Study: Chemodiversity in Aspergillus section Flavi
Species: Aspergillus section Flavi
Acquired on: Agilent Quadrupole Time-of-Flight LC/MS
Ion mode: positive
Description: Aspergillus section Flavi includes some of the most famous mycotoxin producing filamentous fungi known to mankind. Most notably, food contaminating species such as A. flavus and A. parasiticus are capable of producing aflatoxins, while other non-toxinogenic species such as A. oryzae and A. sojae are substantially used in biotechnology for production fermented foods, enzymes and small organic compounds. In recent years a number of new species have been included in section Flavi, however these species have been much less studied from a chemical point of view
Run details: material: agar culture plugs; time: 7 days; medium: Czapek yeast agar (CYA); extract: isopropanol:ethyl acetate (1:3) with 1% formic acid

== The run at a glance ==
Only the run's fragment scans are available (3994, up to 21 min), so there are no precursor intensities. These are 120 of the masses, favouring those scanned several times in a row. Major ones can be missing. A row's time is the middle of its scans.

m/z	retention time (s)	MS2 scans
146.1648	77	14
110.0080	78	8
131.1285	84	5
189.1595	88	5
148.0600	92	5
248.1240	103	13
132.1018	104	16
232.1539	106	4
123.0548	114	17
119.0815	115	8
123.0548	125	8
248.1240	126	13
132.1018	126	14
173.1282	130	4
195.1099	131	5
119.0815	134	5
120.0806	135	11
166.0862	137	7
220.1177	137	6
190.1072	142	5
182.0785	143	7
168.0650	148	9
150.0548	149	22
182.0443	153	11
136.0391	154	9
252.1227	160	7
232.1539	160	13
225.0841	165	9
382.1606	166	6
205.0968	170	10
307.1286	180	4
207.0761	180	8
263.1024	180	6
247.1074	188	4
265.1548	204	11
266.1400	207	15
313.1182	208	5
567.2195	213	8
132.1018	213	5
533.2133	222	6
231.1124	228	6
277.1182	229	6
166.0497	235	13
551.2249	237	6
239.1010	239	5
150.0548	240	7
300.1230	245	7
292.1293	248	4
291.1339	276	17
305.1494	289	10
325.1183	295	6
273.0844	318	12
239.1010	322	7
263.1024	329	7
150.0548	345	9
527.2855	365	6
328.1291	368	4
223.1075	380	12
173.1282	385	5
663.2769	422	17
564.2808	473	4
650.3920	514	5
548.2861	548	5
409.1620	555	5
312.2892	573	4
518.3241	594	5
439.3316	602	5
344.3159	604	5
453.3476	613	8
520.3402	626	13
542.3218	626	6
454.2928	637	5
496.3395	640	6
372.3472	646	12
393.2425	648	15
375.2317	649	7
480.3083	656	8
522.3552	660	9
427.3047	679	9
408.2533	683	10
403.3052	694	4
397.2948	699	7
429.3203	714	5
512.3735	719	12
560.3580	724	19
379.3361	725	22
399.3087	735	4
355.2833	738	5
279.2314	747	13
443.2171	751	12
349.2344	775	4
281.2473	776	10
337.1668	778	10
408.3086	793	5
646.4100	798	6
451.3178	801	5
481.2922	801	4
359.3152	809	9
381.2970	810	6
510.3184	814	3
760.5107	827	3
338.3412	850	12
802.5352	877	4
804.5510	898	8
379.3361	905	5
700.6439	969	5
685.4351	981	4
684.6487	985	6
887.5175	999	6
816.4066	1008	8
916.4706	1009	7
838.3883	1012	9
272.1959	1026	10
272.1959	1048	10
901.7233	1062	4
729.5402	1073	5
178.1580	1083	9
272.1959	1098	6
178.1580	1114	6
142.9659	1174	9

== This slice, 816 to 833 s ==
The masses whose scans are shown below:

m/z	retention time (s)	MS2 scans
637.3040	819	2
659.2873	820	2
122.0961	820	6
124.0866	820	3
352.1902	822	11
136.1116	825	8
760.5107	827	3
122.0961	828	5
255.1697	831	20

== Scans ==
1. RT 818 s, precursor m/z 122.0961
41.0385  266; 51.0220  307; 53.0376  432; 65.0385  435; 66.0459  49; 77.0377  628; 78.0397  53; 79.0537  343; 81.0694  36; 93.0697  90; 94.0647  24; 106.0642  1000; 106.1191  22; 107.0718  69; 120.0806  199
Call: Likely formula C8H11N ([M+H]+, ion C8H12N+). Confidence 0.98. Likely class: Pyridines and derivatives.
Annotated peaks: 41.0385 C3H5+ (C5H7N lost); 51.0220 C4H3+ (C4H9N lost); 53.0376 C4H5+ (C4H7N lost); 65.0385 C5H5+ (C3H7N lost); 77.0377 C6H5+ (C2H7N lost); 79.0537 C6H7+ (C2H5N lost); 93.0697 C7H9+ (CH3N lost); 106.0642 C7H8N+ (CH4 lost)
Ranked candidates for C8H11N [M+H]+: 2,4,6-Trimethylpyridine, Cc1cc(C)nc(C)c1 (28%); 2,3,6-trimethylpyridine, Cc1ccc(C)c(C)n1 (6%); 2,3,5-Trimethylpyridine, Cc1cnc(C)c(C)c1 (4%); none of these (62%)

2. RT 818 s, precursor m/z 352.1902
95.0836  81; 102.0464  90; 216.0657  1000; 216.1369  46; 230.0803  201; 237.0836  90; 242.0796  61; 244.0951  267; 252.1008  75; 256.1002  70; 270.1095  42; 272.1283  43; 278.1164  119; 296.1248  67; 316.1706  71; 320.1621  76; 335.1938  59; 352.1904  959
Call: The ion is C22H26NO3+. Confidence 0.99.
Annotated peaks: 216.0657 C12H10NO3+; 216.1369 C14H18NO+; 230.0803 C13H12NO3+; 242.0796 C14H12NO3+; 244.0951 C14H14NO3+; 252.1008 C16H14NO2+; 272.1283 C16H18NO3+ (C6H8 lost); 278.1164 C18H16NO2+ (C4H10O lost); 316.1706 C22H22NO+ (2 H2O lost); 320.1621 C21H22NO2+ (CH4O lost); 352.1904 C22H26NO3+ precursor

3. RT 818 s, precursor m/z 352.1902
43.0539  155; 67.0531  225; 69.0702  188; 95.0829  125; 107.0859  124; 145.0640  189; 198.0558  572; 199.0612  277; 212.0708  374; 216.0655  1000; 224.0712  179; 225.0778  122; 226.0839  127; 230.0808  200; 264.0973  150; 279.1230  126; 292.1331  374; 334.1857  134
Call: The ion is C22H26NO3+. Confidence 0.93.
Annotated peaks: 43.0539 C3H7+; 67.0531 C5H7+; 69.0702 C5H9+; 107.0859 C8H11+; 145.0640 C10H9O+; 212.0708 C13H10NO2+; 216.0655 C12H10NO3+; 224.0712 C14H10NO2+; 225.0778 C14H11NO2+•; 230.0808 C13H12NO3+; 279.1230 C18H17NO2+•; 292.1331 C19H18NO2+ (C3H8O lost)

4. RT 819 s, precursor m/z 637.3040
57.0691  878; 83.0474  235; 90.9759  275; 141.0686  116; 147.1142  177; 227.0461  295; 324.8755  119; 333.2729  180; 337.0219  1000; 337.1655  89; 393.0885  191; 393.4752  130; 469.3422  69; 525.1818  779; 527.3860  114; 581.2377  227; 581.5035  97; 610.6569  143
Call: Tentatively CC(C)(C)c1ccc(OP2(=O)OCC3(CO2)COP(=O)(Oc2ccc(C(C)(C)C)cc2C(C)(C)C)OC3)c(C(C)(C)C)c1 (C33H50O8P2, [M+H]+). Confidence 0.58.
Annotated peaks: 57.0691 C4H9+; 141.0686 C11H9+; 227.0461 C10H12O4P+; 337.0219 C11H15O8P2+; 525.1818 C25H35O8P2+
Ranked candidates for C33H50O8P2 [M+H]+: CC(C)(C)c1ccc(OP2(=O)OCC3(CO2)COP(=O)(Oc2ccc(C(C)(C)C)cc2C(C)(C)C)OC3)c(C(C)(C)C)c1 (58%); none of these (42%)

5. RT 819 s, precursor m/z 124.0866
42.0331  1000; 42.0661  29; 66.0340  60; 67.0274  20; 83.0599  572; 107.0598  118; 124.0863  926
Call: The ion is C6H10N3+. Confidence 1.00.
Annotated peaks: 42.0331 C2H4N+ (C4H6N2 lost); 66.0340 C4H4N+ (C2H6N2 lost); 83.0599 C4H7N2+ (C2H3N lost); 107.0598 C6H7N2+ (NH3 lost); 124.0863 C6H10N3+ precursor

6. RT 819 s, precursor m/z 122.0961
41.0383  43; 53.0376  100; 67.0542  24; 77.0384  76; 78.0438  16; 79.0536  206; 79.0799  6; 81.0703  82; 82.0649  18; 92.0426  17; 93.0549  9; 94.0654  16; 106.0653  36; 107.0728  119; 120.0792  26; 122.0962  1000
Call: The ion is C8H12N+. Confidence 1.00. Likely class: Pyridines and derivatives.
Annotated peaks: 41.0383 C3H5+ (C5H7N lost); 53.0376 C4H5+ (C4H7N lost); 67.0542 C5H7+ (C3H5N lost); 77.0384 C6H5+ (C2H7N lost); 79.0536 C6H7+ (C2H5N lost); 81.0703 C6H9+ (C2H3N lost); 82.0649 C5H8N+ (C3H4 lost); 94.0654 C6H8N+ (C2H4 lost); 106.0653 C7H8N+ (CH4 lost); 107.0728 C7H9N+•; 122.0962 C8H12N+ precursor

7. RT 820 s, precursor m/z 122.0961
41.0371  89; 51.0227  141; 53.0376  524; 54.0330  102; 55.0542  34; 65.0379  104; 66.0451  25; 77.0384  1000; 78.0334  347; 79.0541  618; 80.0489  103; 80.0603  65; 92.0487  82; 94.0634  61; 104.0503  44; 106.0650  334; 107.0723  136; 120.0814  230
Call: The ion is C8H12N+. Confidence 1.00. Likely class: Pyridines and derivatives.
Annotated peaks: 51.0227 C4H3+ (C4H9N lost); 53.0376 C4H5+ (C4H7N lost); 54.0330 C3H4N+ (C5H8 lost); 65.0379 C5H5+ (C3H7N lost); 77.0384 C6H5+ (C2H7N lost); 78.0334 C5H4N+ (C3H8 lost); 79.0541 C6H7+ (C2H5N lost); 80.0489 C5H6N+ (C3H6 lost); 92.0487 C6H6N+ (C2H6 lost); 106.0650 C7H8N+ (CH4 lost); 107.0723 C7H9N+•

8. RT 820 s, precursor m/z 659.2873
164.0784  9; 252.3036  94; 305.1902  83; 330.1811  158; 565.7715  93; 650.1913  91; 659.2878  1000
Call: Comes out with scan 4, and the two masses fit one molecule, C33H50O8P2, as [M+H]+ there and [M+Na]+ here. The ion is then C33H50NaO8P2+.

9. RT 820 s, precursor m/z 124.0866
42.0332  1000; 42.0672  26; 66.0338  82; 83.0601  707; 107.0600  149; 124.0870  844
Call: The ion is C6H10N3+. Confidence 1.00.
Annotated peaks: 42.0332 C2H4N+ (C4H6N2 lost); 66.0338 C4H4N+ (C2H6N2 lost); 83.0601 C4H7N2+ (C2H3N lost); 107.0600 C6H7N2+ (NH3 lost); 124.0870 C6H10N3+ precursor

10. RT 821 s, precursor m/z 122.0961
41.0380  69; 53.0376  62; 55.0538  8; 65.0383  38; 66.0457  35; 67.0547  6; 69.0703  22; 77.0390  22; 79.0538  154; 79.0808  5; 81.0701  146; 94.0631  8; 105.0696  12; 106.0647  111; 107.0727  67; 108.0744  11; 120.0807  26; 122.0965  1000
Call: The ion is C8H12N+. Confidence 1.00. Likely class: Pyridines and derivatives.
Annotated peaks: 41.0380 C3H5+ (C5H7N lost); 53.0376 C4H5+ (C4H7N lost); 55.0538 C4H7+ (C4H5N lost); 65.0383 C5H5+ (C3H7N lost); 69.0703 C5H9+ (C3H3N lost); 77.0390 C6H5+ (C2H7N lost); 79.0538 C6H7+ (C2H5N lost); 81.0701 C6H9+ (C2H3N lost); 105.0696 C8H9+ (NH3 lost); 106.0647 C7H8N+ (CH4 lost); 107.0727 C7H9N+•; 122.0965 C8H12N+ precursor

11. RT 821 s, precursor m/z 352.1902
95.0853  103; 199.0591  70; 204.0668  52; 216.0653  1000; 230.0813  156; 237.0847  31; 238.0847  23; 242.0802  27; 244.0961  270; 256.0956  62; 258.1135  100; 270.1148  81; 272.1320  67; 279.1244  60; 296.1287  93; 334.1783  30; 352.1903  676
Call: The ion is C22H26NO3+. Confidence 0.99.
Annotated peaks: 95.0853 C7H11+; 216.0653 C12H10NO3+; 230.0813 C13H12NO3+; 244.0961 C14H14NO3+; 256.0956 C15H14NO3+ (C7H12 lost); 296.1287 C18H18NO3+ (C4H8 lost); 352.1903 C22H26NO3+ precursor

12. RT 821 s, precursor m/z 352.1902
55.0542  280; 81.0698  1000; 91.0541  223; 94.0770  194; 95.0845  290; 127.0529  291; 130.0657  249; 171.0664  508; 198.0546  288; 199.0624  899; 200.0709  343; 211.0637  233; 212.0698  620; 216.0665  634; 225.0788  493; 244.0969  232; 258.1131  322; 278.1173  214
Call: The ion is C22H26NO3+. A better scan would help confirm this. Confidence 0.94.
Annotated peaks: 55.0542 C4H7+; 81.0698 C6H9+; 91.0541 C7H7+; 95.0845 C7H11+; 127.0529 C10H7+; 130.0657 C9H8N+; 171.0664 C11H9NO+•; 198.0546 C12H8NO2+; 199.0624 C12H9NO2+•; 200.0709 C12H10NO2+; 212.0698 C13H10NO2+; 225.0788 C14H11NO2+•; 244.0969 C14H14NO3+; 258.1131 C15H16NO3+ (C7H10 lost); 278.1173 C18H16NO2+ (C4H10O lost)

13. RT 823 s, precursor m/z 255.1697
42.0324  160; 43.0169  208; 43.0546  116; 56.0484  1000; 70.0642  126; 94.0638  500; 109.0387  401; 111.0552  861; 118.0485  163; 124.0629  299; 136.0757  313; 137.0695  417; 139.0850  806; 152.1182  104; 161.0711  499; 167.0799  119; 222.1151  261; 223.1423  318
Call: Likely formula C13H22N2O3 ([M+H]+, ion C13H23N2O3+). A better scan would help confirm this. Confidence 0.74.
Annotated peaks: 43.0169 C2H3O+; 43.0546 C3H7+; 56.0484 C3H6N+; 70.0642 C4H8N+; 109.0387 C5H5N2O+; 111.0552 C5H7N2O+; 124.0629 C6H8N2O+•; 136.0757 C8H10NO+; 223.1423 C12H19N2O2+ (CH4O lost)

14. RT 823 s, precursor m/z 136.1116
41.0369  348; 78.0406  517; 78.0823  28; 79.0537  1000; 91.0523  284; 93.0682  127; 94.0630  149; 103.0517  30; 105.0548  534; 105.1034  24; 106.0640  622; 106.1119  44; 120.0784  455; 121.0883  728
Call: The ion is C9H14N+. A better scan would help confirm this. Some main peaks are unassigned, so the spectrum may be mixed.

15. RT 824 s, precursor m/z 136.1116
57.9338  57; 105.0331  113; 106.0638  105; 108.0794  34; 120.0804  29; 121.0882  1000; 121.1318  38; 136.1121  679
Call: The ion is C9H14N+. A better scan would help confirm this. Confidence 0.98.
Annotated peaks: 121.0882 C8H11N+•; 136.1121 C9H14N+ precursor

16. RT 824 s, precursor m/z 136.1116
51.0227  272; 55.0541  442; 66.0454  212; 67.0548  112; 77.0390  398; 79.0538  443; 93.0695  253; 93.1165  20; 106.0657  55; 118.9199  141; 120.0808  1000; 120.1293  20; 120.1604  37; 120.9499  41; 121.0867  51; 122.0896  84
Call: The ion is C9H14N+. Confidence 1.00.
Annotated peaks: 51.0227 C4H3+ (C5H11N lost); 55.0541 C4H7+ (C5H7N lost); 67.0548 C5H7+ (C4H7N lost); 77.0390 C6H5+ (C3H9N lost); 79.0538 C6H7+ (C3H7N lost); 93.0695 C7H9+ (C2H5N lost); 106.0657 C7H8N+ (C2H6 lost); 120.0808 C8H10N+ (CH4 lost)

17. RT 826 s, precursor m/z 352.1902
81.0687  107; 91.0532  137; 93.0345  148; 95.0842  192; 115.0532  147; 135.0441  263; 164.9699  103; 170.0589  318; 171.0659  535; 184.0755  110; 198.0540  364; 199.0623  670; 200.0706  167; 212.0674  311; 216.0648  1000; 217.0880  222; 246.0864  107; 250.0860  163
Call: Ion formula probably C22H26NO3+. Confidence 0.81.
Annotated peaks: 81.0687 C6H9+; 91.0532 C7H7+; 115.0532 C9H7+; 135.0441 C8H7O2+; 170.0589 C11H8NO+; 184.0755 C12H10NO+; 198.0540 C12H8NO2+; 199.0623 C12H9NO2+•; 200.0706 C12H10NO2+; 216.0648 C12H10NO3+; 217.0880 C16H11N+•; 250.0860 C16H12NO2+

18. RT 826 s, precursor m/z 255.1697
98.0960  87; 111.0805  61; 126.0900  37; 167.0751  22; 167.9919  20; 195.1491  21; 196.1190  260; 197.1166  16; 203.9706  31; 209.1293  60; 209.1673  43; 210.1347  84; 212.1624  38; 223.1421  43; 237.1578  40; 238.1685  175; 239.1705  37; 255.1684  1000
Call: Likely formula C13H22N2O3 ([M+H]+, ion C13H23N2O3+). A better scan would help confirm this. Confidence 0.74.
Annotated peaks: 98.0960 C6H12N+; 111.0805 C7H11O+; 195.1491 C11H19N2O+ (C2H4O2 lost); 196.1190 C10H16N2O2+•; 197.1166 C11H17O3+ (C2H6N2 lost); 210.1347 C11H18N2O2+•; 237.1578 C13H21N2O2+ (H2O lost); 255.1684 C13H23N2O3+ precursor

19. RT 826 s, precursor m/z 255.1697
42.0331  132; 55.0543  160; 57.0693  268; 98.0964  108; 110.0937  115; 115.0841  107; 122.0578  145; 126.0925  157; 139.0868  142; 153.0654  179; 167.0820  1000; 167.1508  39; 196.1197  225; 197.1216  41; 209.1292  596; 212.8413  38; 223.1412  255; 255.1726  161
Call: Ion formula probably C13H23N2O3+. Confidence 0.57.
Annotated peaks: 42.0331 C2H4N+; 55.0543 C4H7+; 57.0693 C4H9+; 98.0964 C6H12N+; 139.0868 C7H11N2O+; 153.0654 C7H9N2O2+; 167.0820 C8H11N2O2+ (C5H12O lost); 196.1197 C10H16N2O2+•; 209.1292 C11H17N2O2+ (C2H6O lost); 255.1726 C13H23N2O3+ precursor
Ranked candidates for C13H22N2O3 [M+H]+: ethyl 5-(2-oxo-3-propan-2-ylimidazol-1-yl)pentanoate, CCOC(=O)CCCCn1ccn(C(C)C)c1=O (22%); COC(c1ncc(CC(C)C)n(O)c1=O)C(C)C (4%); none of these (74%)

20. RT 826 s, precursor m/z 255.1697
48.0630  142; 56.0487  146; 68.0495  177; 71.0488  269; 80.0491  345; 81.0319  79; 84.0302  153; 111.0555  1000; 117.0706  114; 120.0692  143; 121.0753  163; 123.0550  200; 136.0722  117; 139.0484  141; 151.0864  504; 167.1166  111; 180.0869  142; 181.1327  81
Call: Likely formula C13H22N2O3 ([M+H]+, ion C13H23N2O3+). A better scan would help confirm this. Confidence 0.74.
Annotated peaks: 56.0487 C3H6N+; 68.0495 C4H6N+; 71.0488 C4H7O+; 80.0491 C5H6N+; 111.0555 C5H7N2O+; 117.0706 C9H9+; 121.0753 C7H9N2+; 123.0550 C6H7N2O+; 151.0864 C8H11N2O+; 167.1166 C9H15N2O+ (C4H8O2 lost); 181.1327 C10H17N2O+ (C3H6O2 lost)

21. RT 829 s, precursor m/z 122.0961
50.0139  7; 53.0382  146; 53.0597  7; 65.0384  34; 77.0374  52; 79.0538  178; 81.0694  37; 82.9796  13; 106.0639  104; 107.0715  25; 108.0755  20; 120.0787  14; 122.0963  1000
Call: The ion is C8H12N+. Confidence 0.98. Likely class: Pyridines and derivatives. A better scan would help confirm this.
Annotated peaks: 53.0382 C4H5+ (C4H7N lost); 65.0384 C5H5+ (C3H7N lost); 77.0374 C6H5+ (C2H7N lost); 79.0538 C6H7+ (C2H5N lost); 81.0694 C6H9+ (C2H3N lost); 106.0639 C7H8N+ (CH4 lost); 122.0963 C8H12N+ precursor

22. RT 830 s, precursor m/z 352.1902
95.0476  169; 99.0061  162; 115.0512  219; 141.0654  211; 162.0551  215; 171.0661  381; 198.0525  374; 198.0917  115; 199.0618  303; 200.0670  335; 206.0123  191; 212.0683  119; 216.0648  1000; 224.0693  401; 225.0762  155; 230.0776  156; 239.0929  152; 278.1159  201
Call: The ion is C22H26NO3+.

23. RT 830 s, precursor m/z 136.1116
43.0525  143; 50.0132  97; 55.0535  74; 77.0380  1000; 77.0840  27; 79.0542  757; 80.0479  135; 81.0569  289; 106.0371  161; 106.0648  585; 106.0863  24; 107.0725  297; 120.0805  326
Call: The ion is C9H14N+. A better scan would help confirm this. Confidence 0.98.
Annotated peaks: 55.0535 C4H7+ (C5H7N lost); 77.0380 C6H5+ (C3H9N lost); 79.0542 C6H7+ (C3H7N lost); 106.0648 C7H8N+ (C2H6 lost); 107.0725 C7H9N+•; 120.0805 C8H10N+ (CH4 lost)

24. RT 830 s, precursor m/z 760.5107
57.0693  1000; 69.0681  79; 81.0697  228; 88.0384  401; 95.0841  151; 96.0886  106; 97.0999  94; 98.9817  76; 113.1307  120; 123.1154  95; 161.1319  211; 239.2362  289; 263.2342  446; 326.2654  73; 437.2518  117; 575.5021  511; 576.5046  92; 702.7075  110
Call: Fragments are those of a phosphatidylserine. Mass fits PS 34:2, C40H74NO10P, as [M+H]+.
Annotated peaks: 57.0693 C4H9+; 81.0697 C6H9+; 88.0384 C3H6NO2+; 97.0999 C7H13+; 161.1319 C12H17+; 239.2362 C16H31O+; 437.2518 C24H37O7+; 575.5021 C37H67O4+

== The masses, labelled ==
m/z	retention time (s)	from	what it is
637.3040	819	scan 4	tentatively CC(C)(C)c1ccc(OP2(=O)OCC3(CO2)COP(=O)(Oc2ccc(C(C)(C)C)cc2C(C)(C)C)OC3)c(C(C)(C)C)c1, C33H50O8P2 [M+H]+, usually a lab contaminant
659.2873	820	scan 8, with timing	probably [M+Na]+ of the molecule that gives 637.3040 (C33H50O8P2), usually a lab contaminant
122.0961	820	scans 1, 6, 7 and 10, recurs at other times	probably C8H11N [M+H]+ (perhaps background, or a peak's tail)
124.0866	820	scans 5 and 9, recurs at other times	C6H10N3+ (perhaps background, or a peak's tail)
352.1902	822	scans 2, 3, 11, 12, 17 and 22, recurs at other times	C22H26NO3+ (perhaps background, or a peak's tail)
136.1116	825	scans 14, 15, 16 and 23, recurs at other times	probably C9H14N+ (the spectrum may be mixed) (perhaps background, or a peak's tail)
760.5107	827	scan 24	PS 34:2, C40H74NO10P [M+H]+
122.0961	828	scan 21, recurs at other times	probably C8H12N+ (perhaps background, or a peak's tail)
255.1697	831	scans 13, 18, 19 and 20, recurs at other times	probably C13H22N2O3 [M+H]+ (perhaps background, or a peak's tail)

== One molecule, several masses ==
- At 819 s, 2 masses probably come from one molecule, tentatively CC(C)(C)c1ccc(OP2(=O)OCC3(CO2)COP(=O)(Oc2ccc(C(C)(C)C)cc2C(C)(C)C)OC3)c(C(C)(C)C)c1 (C33H50O8P2), usually a lab contaminant: 637.3040 [M+H]+ and 659.2873 [M+Na]+.